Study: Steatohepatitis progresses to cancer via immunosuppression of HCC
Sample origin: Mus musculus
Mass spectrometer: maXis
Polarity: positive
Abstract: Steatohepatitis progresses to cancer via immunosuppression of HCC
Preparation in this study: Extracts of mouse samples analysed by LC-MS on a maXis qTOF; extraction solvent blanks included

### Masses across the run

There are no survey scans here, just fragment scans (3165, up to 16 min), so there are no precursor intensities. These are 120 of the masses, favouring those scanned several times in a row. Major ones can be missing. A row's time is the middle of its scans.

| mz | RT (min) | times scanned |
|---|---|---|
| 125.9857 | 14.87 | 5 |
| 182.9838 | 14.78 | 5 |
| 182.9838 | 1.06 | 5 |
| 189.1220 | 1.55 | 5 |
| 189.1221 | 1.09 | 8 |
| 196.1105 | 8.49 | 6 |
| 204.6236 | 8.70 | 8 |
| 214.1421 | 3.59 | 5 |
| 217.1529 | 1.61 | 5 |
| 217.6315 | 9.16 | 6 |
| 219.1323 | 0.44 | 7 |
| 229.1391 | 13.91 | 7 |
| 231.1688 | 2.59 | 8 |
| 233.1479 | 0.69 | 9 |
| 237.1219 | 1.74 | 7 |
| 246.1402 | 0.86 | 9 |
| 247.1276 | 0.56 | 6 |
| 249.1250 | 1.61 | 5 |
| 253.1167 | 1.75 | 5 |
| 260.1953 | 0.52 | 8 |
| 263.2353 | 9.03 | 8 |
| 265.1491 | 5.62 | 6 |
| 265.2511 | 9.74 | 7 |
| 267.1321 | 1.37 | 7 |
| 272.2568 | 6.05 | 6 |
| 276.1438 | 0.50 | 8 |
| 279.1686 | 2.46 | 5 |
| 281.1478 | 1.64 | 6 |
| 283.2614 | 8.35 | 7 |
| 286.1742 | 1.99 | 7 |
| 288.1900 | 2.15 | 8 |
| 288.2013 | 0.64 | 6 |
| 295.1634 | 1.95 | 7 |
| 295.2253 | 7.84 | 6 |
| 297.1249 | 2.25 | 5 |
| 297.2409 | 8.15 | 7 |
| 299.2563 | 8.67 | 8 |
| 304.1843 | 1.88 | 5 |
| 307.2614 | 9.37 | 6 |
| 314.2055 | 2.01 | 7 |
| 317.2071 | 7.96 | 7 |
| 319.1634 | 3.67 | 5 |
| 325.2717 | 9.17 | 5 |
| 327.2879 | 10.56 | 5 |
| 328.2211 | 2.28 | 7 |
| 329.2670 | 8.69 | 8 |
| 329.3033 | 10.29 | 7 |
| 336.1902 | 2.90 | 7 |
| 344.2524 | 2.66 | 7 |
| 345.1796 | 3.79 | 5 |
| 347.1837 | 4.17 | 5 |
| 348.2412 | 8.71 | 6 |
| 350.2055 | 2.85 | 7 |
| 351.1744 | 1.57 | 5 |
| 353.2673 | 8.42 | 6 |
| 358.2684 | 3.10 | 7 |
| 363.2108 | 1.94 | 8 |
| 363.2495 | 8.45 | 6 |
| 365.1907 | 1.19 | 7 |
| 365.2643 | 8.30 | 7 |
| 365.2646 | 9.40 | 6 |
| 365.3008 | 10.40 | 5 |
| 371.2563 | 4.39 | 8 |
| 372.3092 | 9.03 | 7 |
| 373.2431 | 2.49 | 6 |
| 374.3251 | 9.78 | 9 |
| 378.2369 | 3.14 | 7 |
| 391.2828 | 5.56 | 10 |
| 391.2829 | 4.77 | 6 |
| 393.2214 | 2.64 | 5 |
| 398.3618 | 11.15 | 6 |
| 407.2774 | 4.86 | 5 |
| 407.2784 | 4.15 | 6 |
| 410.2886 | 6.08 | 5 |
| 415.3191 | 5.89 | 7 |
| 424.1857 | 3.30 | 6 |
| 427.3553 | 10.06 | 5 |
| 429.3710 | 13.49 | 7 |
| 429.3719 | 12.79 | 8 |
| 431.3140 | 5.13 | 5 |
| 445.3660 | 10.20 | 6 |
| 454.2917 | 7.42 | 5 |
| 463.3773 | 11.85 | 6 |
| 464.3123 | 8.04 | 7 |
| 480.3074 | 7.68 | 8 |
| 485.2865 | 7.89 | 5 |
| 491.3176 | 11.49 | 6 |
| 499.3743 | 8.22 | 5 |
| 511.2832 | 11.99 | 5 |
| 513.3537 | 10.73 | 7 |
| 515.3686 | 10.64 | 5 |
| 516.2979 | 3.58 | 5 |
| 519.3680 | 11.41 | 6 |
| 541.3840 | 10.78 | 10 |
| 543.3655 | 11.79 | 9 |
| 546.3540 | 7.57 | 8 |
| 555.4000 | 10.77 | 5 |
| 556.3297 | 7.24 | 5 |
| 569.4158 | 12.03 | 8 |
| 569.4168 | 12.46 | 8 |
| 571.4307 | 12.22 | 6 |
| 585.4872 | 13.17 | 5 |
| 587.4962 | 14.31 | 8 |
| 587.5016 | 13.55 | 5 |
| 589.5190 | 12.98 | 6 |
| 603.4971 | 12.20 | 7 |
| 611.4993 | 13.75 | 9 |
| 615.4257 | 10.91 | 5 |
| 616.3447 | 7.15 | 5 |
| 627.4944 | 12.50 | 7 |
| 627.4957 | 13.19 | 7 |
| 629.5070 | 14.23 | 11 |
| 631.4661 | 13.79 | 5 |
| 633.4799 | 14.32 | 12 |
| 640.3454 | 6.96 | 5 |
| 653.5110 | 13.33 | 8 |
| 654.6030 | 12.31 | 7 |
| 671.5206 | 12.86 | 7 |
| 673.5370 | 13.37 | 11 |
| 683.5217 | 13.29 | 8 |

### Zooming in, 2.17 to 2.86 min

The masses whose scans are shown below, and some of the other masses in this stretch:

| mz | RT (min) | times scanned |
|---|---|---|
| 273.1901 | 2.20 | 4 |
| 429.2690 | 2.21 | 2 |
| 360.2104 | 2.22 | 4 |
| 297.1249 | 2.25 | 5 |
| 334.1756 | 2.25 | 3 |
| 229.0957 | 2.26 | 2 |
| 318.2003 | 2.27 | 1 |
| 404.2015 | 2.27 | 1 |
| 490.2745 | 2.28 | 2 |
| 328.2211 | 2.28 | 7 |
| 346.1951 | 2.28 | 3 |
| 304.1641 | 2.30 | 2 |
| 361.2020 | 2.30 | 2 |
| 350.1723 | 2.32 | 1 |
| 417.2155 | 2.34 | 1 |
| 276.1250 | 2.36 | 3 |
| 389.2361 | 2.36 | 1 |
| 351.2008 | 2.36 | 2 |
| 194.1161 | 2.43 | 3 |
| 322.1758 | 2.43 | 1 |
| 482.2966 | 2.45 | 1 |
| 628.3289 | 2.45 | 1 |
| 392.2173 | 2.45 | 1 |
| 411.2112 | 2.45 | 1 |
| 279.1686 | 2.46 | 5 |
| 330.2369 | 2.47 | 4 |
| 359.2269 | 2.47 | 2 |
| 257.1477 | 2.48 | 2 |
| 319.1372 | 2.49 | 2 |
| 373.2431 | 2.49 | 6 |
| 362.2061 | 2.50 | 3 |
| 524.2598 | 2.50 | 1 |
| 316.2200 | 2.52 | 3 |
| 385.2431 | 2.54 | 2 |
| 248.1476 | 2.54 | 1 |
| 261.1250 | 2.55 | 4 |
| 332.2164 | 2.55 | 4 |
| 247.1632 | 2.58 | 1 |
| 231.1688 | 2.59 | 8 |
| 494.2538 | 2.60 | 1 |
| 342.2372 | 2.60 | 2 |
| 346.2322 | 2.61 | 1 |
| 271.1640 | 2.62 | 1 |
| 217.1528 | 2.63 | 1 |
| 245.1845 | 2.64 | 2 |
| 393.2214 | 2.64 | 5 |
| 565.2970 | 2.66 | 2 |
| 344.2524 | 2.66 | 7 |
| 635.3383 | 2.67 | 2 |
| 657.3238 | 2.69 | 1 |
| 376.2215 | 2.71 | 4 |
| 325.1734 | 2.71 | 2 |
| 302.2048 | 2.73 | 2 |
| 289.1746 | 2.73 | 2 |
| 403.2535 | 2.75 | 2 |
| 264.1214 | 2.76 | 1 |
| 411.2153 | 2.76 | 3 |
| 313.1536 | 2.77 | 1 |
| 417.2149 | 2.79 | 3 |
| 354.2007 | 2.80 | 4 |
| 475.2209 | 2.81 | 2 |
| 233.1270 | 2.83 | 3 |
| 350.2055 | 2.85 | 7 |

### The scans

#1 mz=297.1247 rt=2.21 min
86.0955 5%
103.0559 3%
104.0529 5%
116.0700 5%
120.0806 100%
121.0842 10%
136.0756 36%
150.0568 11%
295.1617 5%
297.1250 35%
Tentatively H-Phe-Met-OH, CSCCC(NC(=O)C(N)Cc1ccccc1)C(=O)O or a related isomer (C14H20N2O3S, [M+H]+). Estimated probability 0.66. Likely class: Carboxylic acids and derivatives.
Annotated peaks:
  m/z 297.1250 C14H21N2O3S+ (precursor)
  m/z 150.0568 C5H12NO2S+
  m/z 136.0756 C8H10NO+
  m/z 120.0806 C8H10N+
  m/z 116.0700 C5H10NO2+
  m/z 104.0529 C4H10NS+
  m/z 86.0955 C5H12N+

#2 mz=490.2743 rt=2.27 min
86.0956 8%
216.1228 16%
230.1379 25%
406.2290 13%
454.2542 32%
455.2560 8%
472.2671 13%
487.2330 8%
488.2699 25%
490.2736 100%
Mass differences fit 2 H2O to 454.2542. By mass alone: 86.0956 C5H12N+. Formula: undetermined. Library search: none.

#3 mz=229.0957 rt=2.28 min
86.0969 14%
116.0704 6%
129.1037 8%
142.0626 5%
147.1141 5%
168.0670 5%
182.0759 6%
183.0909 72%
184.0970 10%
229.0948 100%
Likely formula C13H12N2O2 ([M+H]+, ion C13H13N2O2+). Estimated probability 0.91.
Annotated peaks:
  m/z 229.0948 C13H13N2O2+ (precursor)
  m/z 183.0909 C12H11N2+

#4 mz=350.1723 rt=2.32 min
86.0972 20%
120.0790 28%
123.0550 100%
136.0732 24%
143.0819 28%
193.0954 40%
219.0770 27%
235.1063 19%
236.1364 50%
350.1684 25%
Likely formula C14H27N3O5S ([M+H]+, ion C14H28N3O5S+). This scan alone may not settle the call. Estimated probability 0.82.
Annotated peaks:
  m/z 235.1063 C12H15N2O3+
  m/z 143.0819 C6H11N2O2+
  m/z 123.0550 C6H7N2O+
  m/z 86.0972 C5H12N+

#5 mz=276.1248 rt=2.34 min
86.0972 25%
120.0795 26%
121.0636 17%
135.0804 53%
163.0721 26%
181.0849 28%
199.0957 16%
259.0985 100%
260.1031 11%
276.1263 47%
Composition C12H22NO4S+; not identified further. Estimated probability 0.96.
Annotated peaks:
  m/z 276.1263 C12H22NO4S+ (precursor)
  m/z 259.0985 C12H19O4S+
  m/z 199.0957 C10H15O4+
  m/z 181.0849 C10H13O3+
  m/z 135.0804 C9H11O+
  m/z 121.0636 C8H9O+

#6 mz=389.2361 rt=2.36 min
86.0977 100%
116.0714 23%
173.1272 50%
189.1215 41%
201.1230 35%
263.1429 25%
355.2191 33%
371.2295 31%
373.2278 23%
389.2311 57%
Formula: undetermined. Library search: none.

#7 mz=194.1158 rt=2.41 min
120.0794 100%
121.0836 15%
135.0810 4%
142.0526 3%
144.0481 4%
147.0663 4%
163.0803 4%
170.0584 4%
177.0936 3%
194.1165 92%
Likely formula C11H15NO2 ([M+H]+, ion C11H16NO2+). This scan alone may not settle the call. Estimated probability 0.91.
Annotated peaks:
  m/z 194.1165 C11H16NO2+ (precursor)
  m/z 135.0810 C9H11O+
  m/z 120.0794 C8H10N+
Possible structures for C11H15NO2 [M+H]+ (probability):
  Ethyl L-phenylalanate, CCOC(=O)C(N)Cc1ccccc1: 39%
  other: 61%

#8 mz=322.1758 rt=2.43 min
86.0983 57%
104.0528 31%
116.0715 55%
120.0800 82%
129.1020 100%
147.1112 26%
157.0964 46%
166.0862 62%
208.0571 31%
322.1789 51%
By mass alone: 147.1112 C6H15N2O2+, 120.0800 C8H10N+. Formula: undetermined. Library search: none.

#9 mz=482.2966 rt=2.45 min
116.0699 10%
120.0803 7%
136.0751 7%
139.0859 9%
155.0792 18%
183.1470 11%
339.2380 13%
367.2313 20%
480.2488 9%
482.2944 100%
Likely formula C23H39N5O6 ([M+H]+, ion C23H40N5O6+). This scan alone may not settle the call. Estimated probability 0.82.
Annotated peaks:
  m/z 482.2944 C23H40N5O6+ (precursor)
  m/z 367.2313 C18H31N4O4+
  m/z 339.2380 C17H31N4O3+
  m/z 155.0792 C5H9N5O+•
  m/z 139.0859 C7H11N2O+
  m/z 136.0751 C8H10NO+
  m/z 120.0803 C8H10N+
  m/z 116.0699 C5H10NO2+

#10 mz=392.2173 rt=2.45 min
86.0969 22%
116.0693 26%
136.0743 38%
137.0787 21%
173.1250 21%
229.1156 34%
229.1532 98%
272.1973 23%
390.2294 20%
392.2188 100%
Likely formula C20H29N3O5 ([M+H]+, ion C20H30N3O5+). This scan alone may not settle the call. Estimated probability 0.71.
Annotated peaks:
  m/z 392.2188 C20H30N3O5+ (precursor)
  m/z 229.1532 C11H21N2O3+
  m/z 229.1156 C10H17N2O4+
  m/z 136.0743 C8H10NO+
  m/z 116.0693 C5H10NO2+
  m/z 86.0969 C5H12N+
Possible structures for C20H29N3O5 [M+H]+ (probability):
  Tyr-Pro-Ile, CCC(C)C(NC(=O)C1CCCN1C(=O)C(N)Cc1ccc(O)cc1)C(=O)O: 6%
  Tyr-Pro-Leu, CC(C)CC(NC(=O)C1CCCN1C(=O)C(N)Cc1ccc(O)cc1)C(=O)O: 5%
  other: 89%

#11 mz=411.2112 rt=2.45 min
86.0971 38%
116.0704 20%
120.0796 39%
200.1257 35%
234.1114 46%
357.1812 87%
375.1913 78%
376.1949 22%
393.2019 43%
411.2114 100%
Mass differences fit H2O to 393.2019, 2 H2O to 375.1913, 3 H2O to 357.1812. Tentative formulas, best first: C20H31N2O7+, score 0.70. If right, neutral C20H30N2O7, [M+H]+. Assuming C20H31N2O7+: peaks explained: 393.2019 C20H29N2O6+, 375.1913 C20H27N2O5+, 357.1812 C20H25N2O4+, 234.1114 C13H16NO3+, 200.1257 C10H18NO3+, 120.0796 C8H10N+, 116.0704 C5H10NO2+, 86.0971 C5H12N+. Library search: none.

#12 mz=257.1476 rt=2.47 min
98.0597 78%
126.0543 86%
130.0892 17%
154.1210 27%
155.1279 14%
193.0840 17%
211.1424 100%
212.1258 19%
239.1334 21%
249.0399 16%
Likely formula C12H20N2O4 ([M+H]+, ion C12H21N2O4+). Estimated probability 0.84.
Annotated peaks:
  m/z 212.1258 C11H18NO3+
  m/z 211.1424 C11H19N2O2+
  m/z 193.0840 C11H13O3+
  m/z 154.1210 C9H16NO+
  m/z 126.0543 C6H8NO2+
  m/z 98.0597 C5H8NO+

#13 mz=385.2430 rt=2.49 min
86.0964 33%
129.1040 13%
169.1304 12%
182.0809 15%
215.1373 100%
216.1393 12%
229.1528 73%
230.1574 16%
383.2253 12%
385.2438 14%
Likely formula C18H32N4O5 ([M+H]+, ion C18H33N4O5+). Estimated probability 0.87.
Annotated peaks:
  m/z 385.2438 C18H33N4O5+ (precursor)
  m/z 229.1528 C11H21N2O3+
  m/z 215.1373 C10H19N2O3+
  m/z 182.0809 C9H12NO3+
  m/z 86.0964 C5H12N+

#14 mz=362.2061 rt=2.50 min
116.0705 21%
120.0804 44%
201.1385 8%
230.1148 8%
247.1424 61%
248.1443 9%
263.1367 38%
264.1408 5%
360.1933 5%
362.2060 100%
Tentatively Val-Phe-Pro, CC(C)C(N)C(=O)NC(Cc1ccccc1)C(=O)N1CCCC1C(=O)O or a related isomer (C19H27N3O4, [M+H]+). Estimated probability 0.52. Likely class: Carboxylic acids and derivatives.
Annotated peaks:
  m/z 362.2060 C19H28N3O4+ (precursor)
  m/z 263.1367 C14H19N2O3+
  m/z 247.1424 C14H19N2O2+
  m/z 230.1148 C14H16NO2+
  m/z 201.1385 C13H17N2+
  m/z 120.0804 C8H10N+
  m/z 116.0705 C5H10NO2+

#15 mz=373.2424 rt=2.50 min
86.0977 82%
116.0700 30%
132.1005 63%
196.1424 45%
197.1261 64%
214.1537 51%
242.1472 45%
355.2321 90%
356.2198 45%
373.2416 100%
Likely formula C17H32N4O5 ([M+H]+, ion C17H33N4O5+). Estimated probability 0.97.
Annotated peaks:
  m/z 373.2416 C17H33N4O5+ (precursor)
  m/z 355.2321 C17H31N4O4+
  m/z 242.1472 C11H20N3O3+
  m/z 214.1537 C10H20N3O2+
  m/z 197.1261 C10H17N2O2+
  m/z 196.1424 C10H18N3O+
  m/z 132.1005 C6H14NO2+
  m/z 116.0700 C5H10NO2+
Possible structures for C17H32N4O5 [M+H]+ (probability):
  Gln-Leu-Leu, CC(C)CC(NC(=O)C(CC(C)C)NC(=O)C(N)CCC(N)=O)C(=O)O: 6%
  Gln-Ile-Leu, CCC(C)C(NC(=O)C(N)CCC(N)=O)C(=O)NC(CC(C)C)C(=O)O: 4%
  Gln-Leu-Ile, CCC(C)C(NC(=O)C(CC(C)C)NC(=O)C(N)CCC(N)=O)C(=O)O: 3%
  other: 87%

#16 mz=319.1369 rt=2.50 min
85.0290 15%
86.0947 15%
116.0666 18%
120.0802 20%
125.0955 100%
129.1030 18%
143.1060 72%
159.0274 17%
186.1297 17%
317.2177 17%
Mass differences fit C6H8O6 to 143.1060. By mass alone: 120.0802 C8H10N+, 85.0290 C4H5O2+. Formula: undetermined. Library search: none.

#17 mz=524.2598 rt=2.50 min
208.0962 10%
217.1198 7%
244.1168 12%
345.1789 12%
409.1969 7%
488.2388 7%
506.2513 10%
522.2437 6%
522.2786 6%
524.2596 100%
Mass differences fit H2O to 506.2513, 2 H2O to 488.2388. Tentative formulas, best first: C28H39NNaO7+, score 0.60. If right, neutral C28H39NO7, [M+Na]+. Assuming C28H39NNaO7+: peaks explained: 506.2513 C28H37NNaO6+, 345.1789 C22H26NaO2+, 244.1168 C11H18NO5+, 208.0962 C11H14NO3+. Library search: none.

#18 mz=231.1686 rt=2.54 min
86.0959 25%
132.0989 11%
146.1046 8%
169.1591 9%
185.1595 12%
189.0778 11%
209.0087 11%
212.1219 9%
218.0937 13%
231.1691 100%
Best ion formula, uncertain: C11H23N2O3+.

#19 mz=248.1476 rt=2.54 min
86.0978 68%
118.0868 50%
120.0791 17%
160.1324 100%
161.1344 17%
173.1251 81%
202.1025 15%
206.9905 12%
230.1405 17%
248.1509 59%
Best ion formula, uncertain: C11H22NO5+.

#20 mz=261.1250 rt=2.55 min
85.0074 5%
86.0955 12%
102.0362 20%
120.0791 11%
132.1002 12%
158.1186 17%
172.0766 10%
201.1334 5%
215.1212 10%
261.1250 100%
Best ion formula, uncertain: C11H21N2O3S+. This scan alone may not settle the call. Estimated probability 0.77.
Annotated peaks:
  m/z 261.1250 C11H21N2O3S+ (precursor)
  m/z 215.1212 C10H19N2OS+
  m/z 132.1002 C6H14NO2+
  m/z 120.0791 C8H10N+
  m/z 102.0362 C4H8NS+
  m/z 86.0955 C5H12N+

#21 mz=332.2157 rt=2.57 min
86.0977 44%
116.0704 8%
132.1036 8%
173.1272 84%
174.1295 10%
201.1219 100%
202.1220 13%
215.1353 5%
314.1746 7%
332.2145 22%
Likely formula C15H29N3O5 ([M+H]+, ion C15H30N3O5+). This scan alone may not settle the call. Estimated probability 0.89.
Annotated peaks:
  m/z 332.2145 C15H30N3O5+ (precursor)
  m/z 202.1220 C13H16NO+
  m/z 201.1219 C9H17N2O3+
  m/z 173.1272 C8H17N2O2+
  m/z 116.0704 C5H10NO2+

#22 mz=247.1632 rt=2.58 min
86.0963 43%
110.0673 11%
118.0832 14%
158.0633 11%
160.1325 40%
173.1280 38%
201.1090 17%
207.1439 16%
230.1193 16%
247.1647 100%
Best ion formula, uncertain: C11H23N2O4+. This scan alone may not settle the call.

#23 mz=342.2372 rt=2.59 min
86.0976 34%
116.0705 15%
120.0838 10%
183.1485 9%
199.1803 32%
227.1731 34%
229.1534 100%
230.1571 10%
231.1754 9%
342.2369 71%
Likely formula C17H31N3O4 ([M+H]+, ion C17H32N3O4+). Estimated probability 0.97.
Annotated peaks:
  m/z 342.2369 C17H32N3O4+ (precursor)
  m/z 229.1534 C11H21N2O3+
  m/z 227.1731 C12H23N2O2+
  m/z 199.1803 C11H23N2O+
  m/z 183.1485 C10H19N2O+
  m/z 116.0705 C5H10NO2+
Possible structures for C17H31N3O4 [M+H]+ (probability):
  Ile-Ile-Pro, CCC(C)C(N)C(=O)NC(C(=O)N1CCCC1C(=O)O)C(C)CC: 7%
  Ile-Leu-Pro, CCC(C)C(N)C(=O)NC(CC(C)C)C(=O)N1CCCC1C(=O)O: 6%
  other: 87%

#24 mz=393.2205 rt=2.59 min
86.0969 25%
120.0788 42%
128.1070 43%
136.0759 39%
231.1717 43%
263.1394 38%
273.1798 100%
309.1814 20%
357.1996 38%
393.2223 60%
Mass differences fit 2 H2O to 357.1996. By mass alone: 136.0759 C8H10NO+, 128.1070 C7H14NO+, 86.0969 C5H12N+. Tentative formulas, best first: C17H33N2O8+, score 0.46. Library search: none.

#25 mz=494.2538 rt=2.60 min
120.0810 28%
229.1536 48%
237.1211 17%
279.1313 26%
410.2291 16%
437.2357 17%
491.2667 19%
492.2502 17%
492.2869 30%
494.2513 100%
By mass alone: 120.0810 C8H10N+. Formula: undetermined. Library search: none.

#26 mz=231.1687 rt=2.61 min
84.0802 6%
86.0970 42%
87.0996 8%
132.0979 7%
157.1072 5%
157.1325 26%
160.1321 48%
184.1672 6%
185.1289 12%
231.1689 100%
Likely formula C11H22N2O3 ([M+H]+, ion C11H23N2O3+). Estimated probability 0.92. Likely class: Carboxylic acids and derivatives.
Annotated peaks:
  m/z 231.1689 C11H23N2O3+ (precursor)
  m/z 185.1289 C9H17N2O2+
  m/z 160.1321 C8H18NO2+
  m/z 157.1325 C8H17N2O+
  m/z 86.0970 C5H12N+
  m/z 84.0802 C5H10N+

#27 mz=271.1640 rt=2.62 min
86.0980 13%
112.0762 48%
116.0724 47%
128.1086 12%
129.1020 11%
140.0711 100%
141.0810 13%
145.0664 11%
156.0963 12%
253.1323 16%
Best ion formula, uncertain: C13H23N2O4+. Estimated probability 0.59.
Annotated peaks:
  m/z 140.0711 C7H10NO2+
  m/z 129.1020 C6H13N2O+
  m/z 112.0762 C6H10NO+

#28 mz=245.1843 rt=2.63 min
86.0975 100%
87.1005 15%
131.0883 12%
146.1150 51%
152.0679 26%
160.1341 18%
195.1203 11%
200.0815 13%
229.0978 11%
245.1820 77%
Formula: undetermined. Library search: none.

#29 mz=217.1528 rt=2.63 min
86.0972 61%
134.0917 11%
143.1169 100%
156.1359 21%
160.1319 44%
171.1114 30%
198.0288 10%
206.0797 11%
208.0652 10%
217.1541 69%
Likely formula C10H20N2O3 ([M+H]+, ion C10H21N2O3+). Estimated probability 0.86. Likely class: Carboxylic acids and derivatives.
Annotated peaks:
  m/z 217.1541 C10H21N2O3+ (precursor)
  m/z 171.1114 C8H15N2O2+
  m/z 160.1319 C8H18NO2+
  m/z 143.1169 C7H15N2O+
  m/z 86.0972 C5H12N+
Possible structures for C10H20N2O3 [M+H]+ (probability):
  ethyl 2-[(2-aminoacetyl)amino]-4-methylpentanoate, CCOC(=O)C(CC(C)C)NC(=O)CN: 24%
  ethyl (2S,3S)-2-[(2-aminoacetyl)amino]-3-methylpentanoate, CCOC(=O)C(NC(=O)CN)C(C)CC (in silico): 4%
  other: 72%

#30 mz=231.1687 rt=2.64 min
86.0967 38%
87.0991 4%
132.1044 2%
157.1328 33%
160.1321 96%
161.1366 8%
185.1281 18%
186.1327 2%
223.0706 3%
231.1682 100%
Likely formula C11H22N2O3 ([M+H]+, ion C11H23N2O3+). Estimated probability 0.98. Likely class: Carboxylic acids and derivatives.
Annotated peaks:
  m/z 231.1682 C11H23N2O3+ (precursor)
  m/z 185.1281 C9H17N2O2+
  m/z 160.1321 C8H18NO2+
  m/z 157.1328 C8H17N2O+
  m/z 86.0967 C5H12N+

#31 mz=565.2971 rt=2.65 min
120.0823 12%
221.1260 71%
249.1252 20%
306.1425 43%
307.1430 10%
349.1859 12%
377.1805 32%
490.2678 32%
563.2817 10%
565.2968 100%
Likely formula C26H40N6O8 ([M+H]+, ion C26H41N6O8+). Estimated probability 0.95. Likely class: Polypeptides.
Annotated peaks:
  m/z 565.2968 C26H41N6O8+ (precursor)
  m/z 377.1805 C18H25N4O5+
  m/z 306.1425 C15H20N3O4+
  m/z 249.1252 C18H17O+

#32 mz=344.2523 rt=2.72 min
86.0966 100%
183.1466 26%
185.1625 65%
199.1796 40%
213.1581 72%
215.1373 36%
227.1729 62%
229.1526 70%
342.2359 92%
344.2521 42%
Likely formula C17H33N3O4 ([M+H]+, ion C17H34N3O4+). Estimated probability 0.98.
Annotated peaks:
  m/z 344.2521 C17H34N3O4+ (precursor)
  m/z 229.1526 C11H21N2O3+
  m/z 227.1729 C12H23N2O2+
  m/z 215.1373 C10H19N2O3+
  m/z 213.1581 C11H21N2O2+
  m/z 199.1796 C11H23N2O+
  m/z 86.0966 C5H12N+

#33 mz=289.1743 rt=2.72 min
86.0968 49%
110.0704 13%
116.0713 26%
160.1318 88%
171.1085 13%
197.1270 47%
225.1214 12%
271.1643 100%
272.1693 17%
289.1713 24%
Likely formula C13H24N2O5 ([M+H]+, ion C13H25N2O5+). Estimated probability 0.82.
Annotated peaks:
  m/z 289.1713 C13H25N2O5+ (precursor)
  m/z 271.1643 C13H23N2O4+
  m/z 225.1214 C11H17N2O3+
  m/z 197.1270 C10H17N2O2+
  m/z 160.1318 C8H18NO2+
  m/z 116.0713 C5H10NO2+
  m/z 86.0968 C5H12N+

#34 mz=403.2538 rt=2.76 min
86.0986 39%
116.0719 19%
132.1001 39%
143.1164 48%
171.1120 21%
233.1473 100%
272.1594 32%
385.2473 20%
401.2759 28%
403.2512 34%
Likely formula C18H34N4O6 ([M+H]+, ion C18H35N4O6+). Estimated probability 0.94.
Annotated peaks:
  m/z 403.2512 C18H35N4O6+ (precursor)
  m/z 272.1594 C12H22N3O4+
  m/z 233.1473 C10H21N2O4+
  m/z 171.1120 C8H15N2O2+
  m/z 143.1164 C7H15N2O+

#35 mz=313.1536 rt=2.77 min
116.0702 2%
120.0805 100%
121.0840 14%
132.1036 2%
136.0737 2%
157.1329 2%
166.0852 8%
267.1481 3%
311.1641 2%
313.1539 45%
[M+H]+ of C18H20N2O3: Phe-Phe, NC(Cc1ccccc1)C(=O)NC(Cc1ccccc1)C(=O)O, or an isomer much like it. Estimated probability 0.93.
Annotated peaks:
  m/z 313.1539 C18H21N2O3+ (precursor)
  m/z 166.0852 C9H12NO2+
  m/z 120.0805 C8H10N+

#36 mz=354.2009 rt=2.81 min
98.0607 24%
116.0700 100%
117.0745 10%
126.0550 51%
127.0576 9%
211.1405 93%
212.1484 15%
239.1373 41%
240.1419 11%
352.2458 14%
Likely formula C17H27N3O5 ([M+H]+, ion C17H28N3O5+). Estimated probability 0.94. Likely class: Carboxylic acids and derivatives.
Annotated peaks:
  m/z 239.1373 C12H19N2O3+
  m/z 126.0550 C6H8NO2+
  m/z 116.0700 C5H10NO2+
  m/z 98.0607 C5H8NO+
Possible structures for C17H27N3O5 [M+H]+ (probability):
  CCC(C)C(NC(=O)C1CCCN1C=O)C(=O)N1CCCC1C(=O)O (in silico): 12%
  CC(C)CC(NC(=O)C1CCCN1C=O)C(=O)N1CCCC1C(=O)O (in silico): 6%
  other: 82%

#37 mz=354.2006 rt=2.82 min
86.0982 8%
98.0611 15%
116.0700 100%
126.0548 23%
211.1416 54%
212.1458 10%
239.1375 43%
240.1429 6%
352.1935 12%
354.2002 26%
Likely formula C17H27N3O5 ([M+H]+, ion C17H28N3O5+). Estimated probability 0.95. Likely class: Carboxylic acids and derivatives.
Annotated peaks:
  m/z 354.2002 C17H28N3O5+ (precursor)
  m/z 239.1375 C12H19N2O3+
  m/z 211.1416 C11H19N2O2+
  m/z 126.0548 C6H8NO2+
  m/z 116.0700 C5H10NO2+
Possible structures for C17H27N3O5 [M+H]+ (probability):
  CCC(C)C(NC(=O)C1CCCN1C=O)C(=O)N1CCCC1C(=O)O (in silico): 12%
  CC(C)CC(NC(=O)C1CCCN1C=O)C(=O)N1CCCC1C(=O)O (in silico): 6%
  other: 82%

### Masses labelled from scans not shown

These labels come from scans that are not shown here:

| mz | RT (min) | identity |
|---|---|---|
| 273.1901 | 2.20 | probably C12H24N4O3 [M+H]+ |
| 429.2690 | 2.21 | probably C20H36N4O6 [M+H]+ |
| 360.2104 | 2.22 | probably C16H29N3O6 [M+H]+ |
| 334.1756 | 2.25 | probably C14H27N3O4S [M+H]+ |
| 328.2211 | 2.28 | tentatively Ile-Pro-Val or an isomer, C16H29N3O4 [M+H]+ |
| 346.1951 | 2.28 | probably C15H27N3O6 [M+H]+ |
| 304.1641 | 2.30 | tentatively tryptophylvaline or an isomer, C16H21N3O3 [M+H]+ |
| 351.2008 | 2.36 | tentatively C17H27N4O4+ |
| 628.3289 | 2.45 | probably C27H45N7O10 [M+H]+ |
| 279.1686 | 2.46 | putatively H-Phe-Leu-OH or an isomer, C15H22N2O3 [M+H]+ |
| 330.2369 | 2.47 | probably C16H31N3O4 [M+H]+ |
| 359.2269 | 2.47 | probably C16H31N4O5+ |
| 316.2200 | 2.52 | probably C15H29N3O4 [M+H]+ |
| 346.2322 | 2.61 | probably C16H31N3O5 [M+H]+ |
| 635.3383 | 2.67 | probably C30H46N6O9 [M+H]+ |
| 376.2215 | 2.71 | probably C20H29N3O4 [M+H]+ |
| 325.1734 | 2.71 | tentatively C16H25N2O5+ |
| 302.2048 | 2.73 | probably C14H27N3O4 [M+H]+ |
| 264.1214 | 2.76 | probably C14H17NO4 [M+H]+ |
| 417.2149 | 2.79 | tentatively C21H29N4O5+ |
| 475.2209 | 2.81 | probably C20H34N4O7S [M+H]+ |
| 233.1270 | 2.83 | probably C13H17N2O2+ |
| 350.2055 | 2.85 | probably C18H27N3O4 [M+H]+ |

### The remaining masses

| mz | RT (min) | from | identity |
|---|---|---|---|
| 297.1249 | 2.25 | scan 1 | tentatively H-Phe-Met-OH or an isomer, C14H20N2O3S [M+H]+ |
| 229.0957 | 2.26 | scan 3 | probably C13H12N2O2 [M+H]+ |
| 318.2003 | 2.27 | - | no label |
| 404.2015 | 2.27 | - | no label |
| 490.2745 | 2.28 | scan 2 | no label |
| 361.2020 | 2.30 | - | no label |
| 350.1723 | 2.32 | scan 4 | probably C14H27N3O5S [M+H]+ |
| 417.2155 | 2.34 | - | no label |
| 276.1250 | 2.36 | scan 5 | C12H22NO4S+ |
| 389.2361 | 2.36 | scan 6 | no label |
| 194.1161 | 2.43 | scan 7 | probably C11H15NO2 [M+H]+ |
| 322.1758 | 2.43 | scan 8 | no label |
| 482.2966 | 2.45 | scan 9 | probably C23H39N5O6 [M+H]+ |
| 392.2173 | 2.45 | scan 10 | probably C20H29N3O5 [M+H]+ |
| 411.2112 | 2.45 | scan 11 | no label |
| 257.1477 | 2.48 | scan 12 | probably C12H20N2O4 [M+H]+ |
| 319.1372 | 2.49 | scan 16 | no label |
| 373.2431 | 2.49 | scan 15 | probably C17H32N4O5 [M+H]+ |
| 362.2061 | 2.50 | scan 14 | tentatively Val-Phe-Pro or an isomer, C19H27N3O4 [M+H]+ |
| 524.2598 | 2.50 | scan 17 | no label |
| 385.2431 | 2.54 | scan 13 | probably C18H32N4O5 [M+H]+ |
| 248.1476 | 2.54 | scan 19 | tentatively C11H22NO5+ |
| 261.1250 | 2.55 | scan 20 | tentatively C11H21N2O3S+ |
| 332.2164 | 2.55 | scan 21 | probably C15H29N3O5 [M+H]+ |
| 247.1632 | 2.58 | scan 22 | tentatively C11H23N2O4+ |
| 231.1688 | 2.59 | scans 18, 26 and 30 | probably C11H22N2O3 [M+H]+ |
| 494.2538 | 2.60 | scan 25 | no label |
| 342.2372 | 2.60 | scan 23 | probably C17H31N3O4 [M+H]+ |
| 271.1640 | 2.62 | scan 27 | tentatively C13H23N2O4+ |
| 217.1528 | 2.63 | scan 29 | probably C10H20N2O3 [M+H]+ |
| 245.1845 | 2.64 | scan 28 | no label |
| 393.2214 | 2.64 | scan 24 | no label |
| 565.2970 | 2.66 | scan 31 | probably C26H40N6O8 [M+H]+ |
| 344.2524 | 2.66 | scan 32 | probably C17H33N3O4 [M+H]+ |
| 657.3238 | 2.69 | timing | probably [M+Na]+ of the molecule that gives 635.3383 (C30H46N6O9) |
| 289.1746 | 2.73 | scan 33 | probably C13H24N2O5 [M+H]+ |
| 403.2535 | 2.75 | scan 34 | probably C18H34N4O6 [M+H]+ |
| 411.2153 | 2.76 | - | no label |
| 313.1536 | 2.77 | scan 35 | Phe-Phe or an isomer, C18H20N2O3 [M+H]+ |
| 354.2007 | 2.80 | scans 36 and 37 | probably C17H27N3O5 [M+H]+ |

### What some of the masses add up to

- At 2.67 min, 2 masses probably come from one molecule, C30H46N6O9: 635.3383 [M+H]+ and 657.3238 [M+Na]+.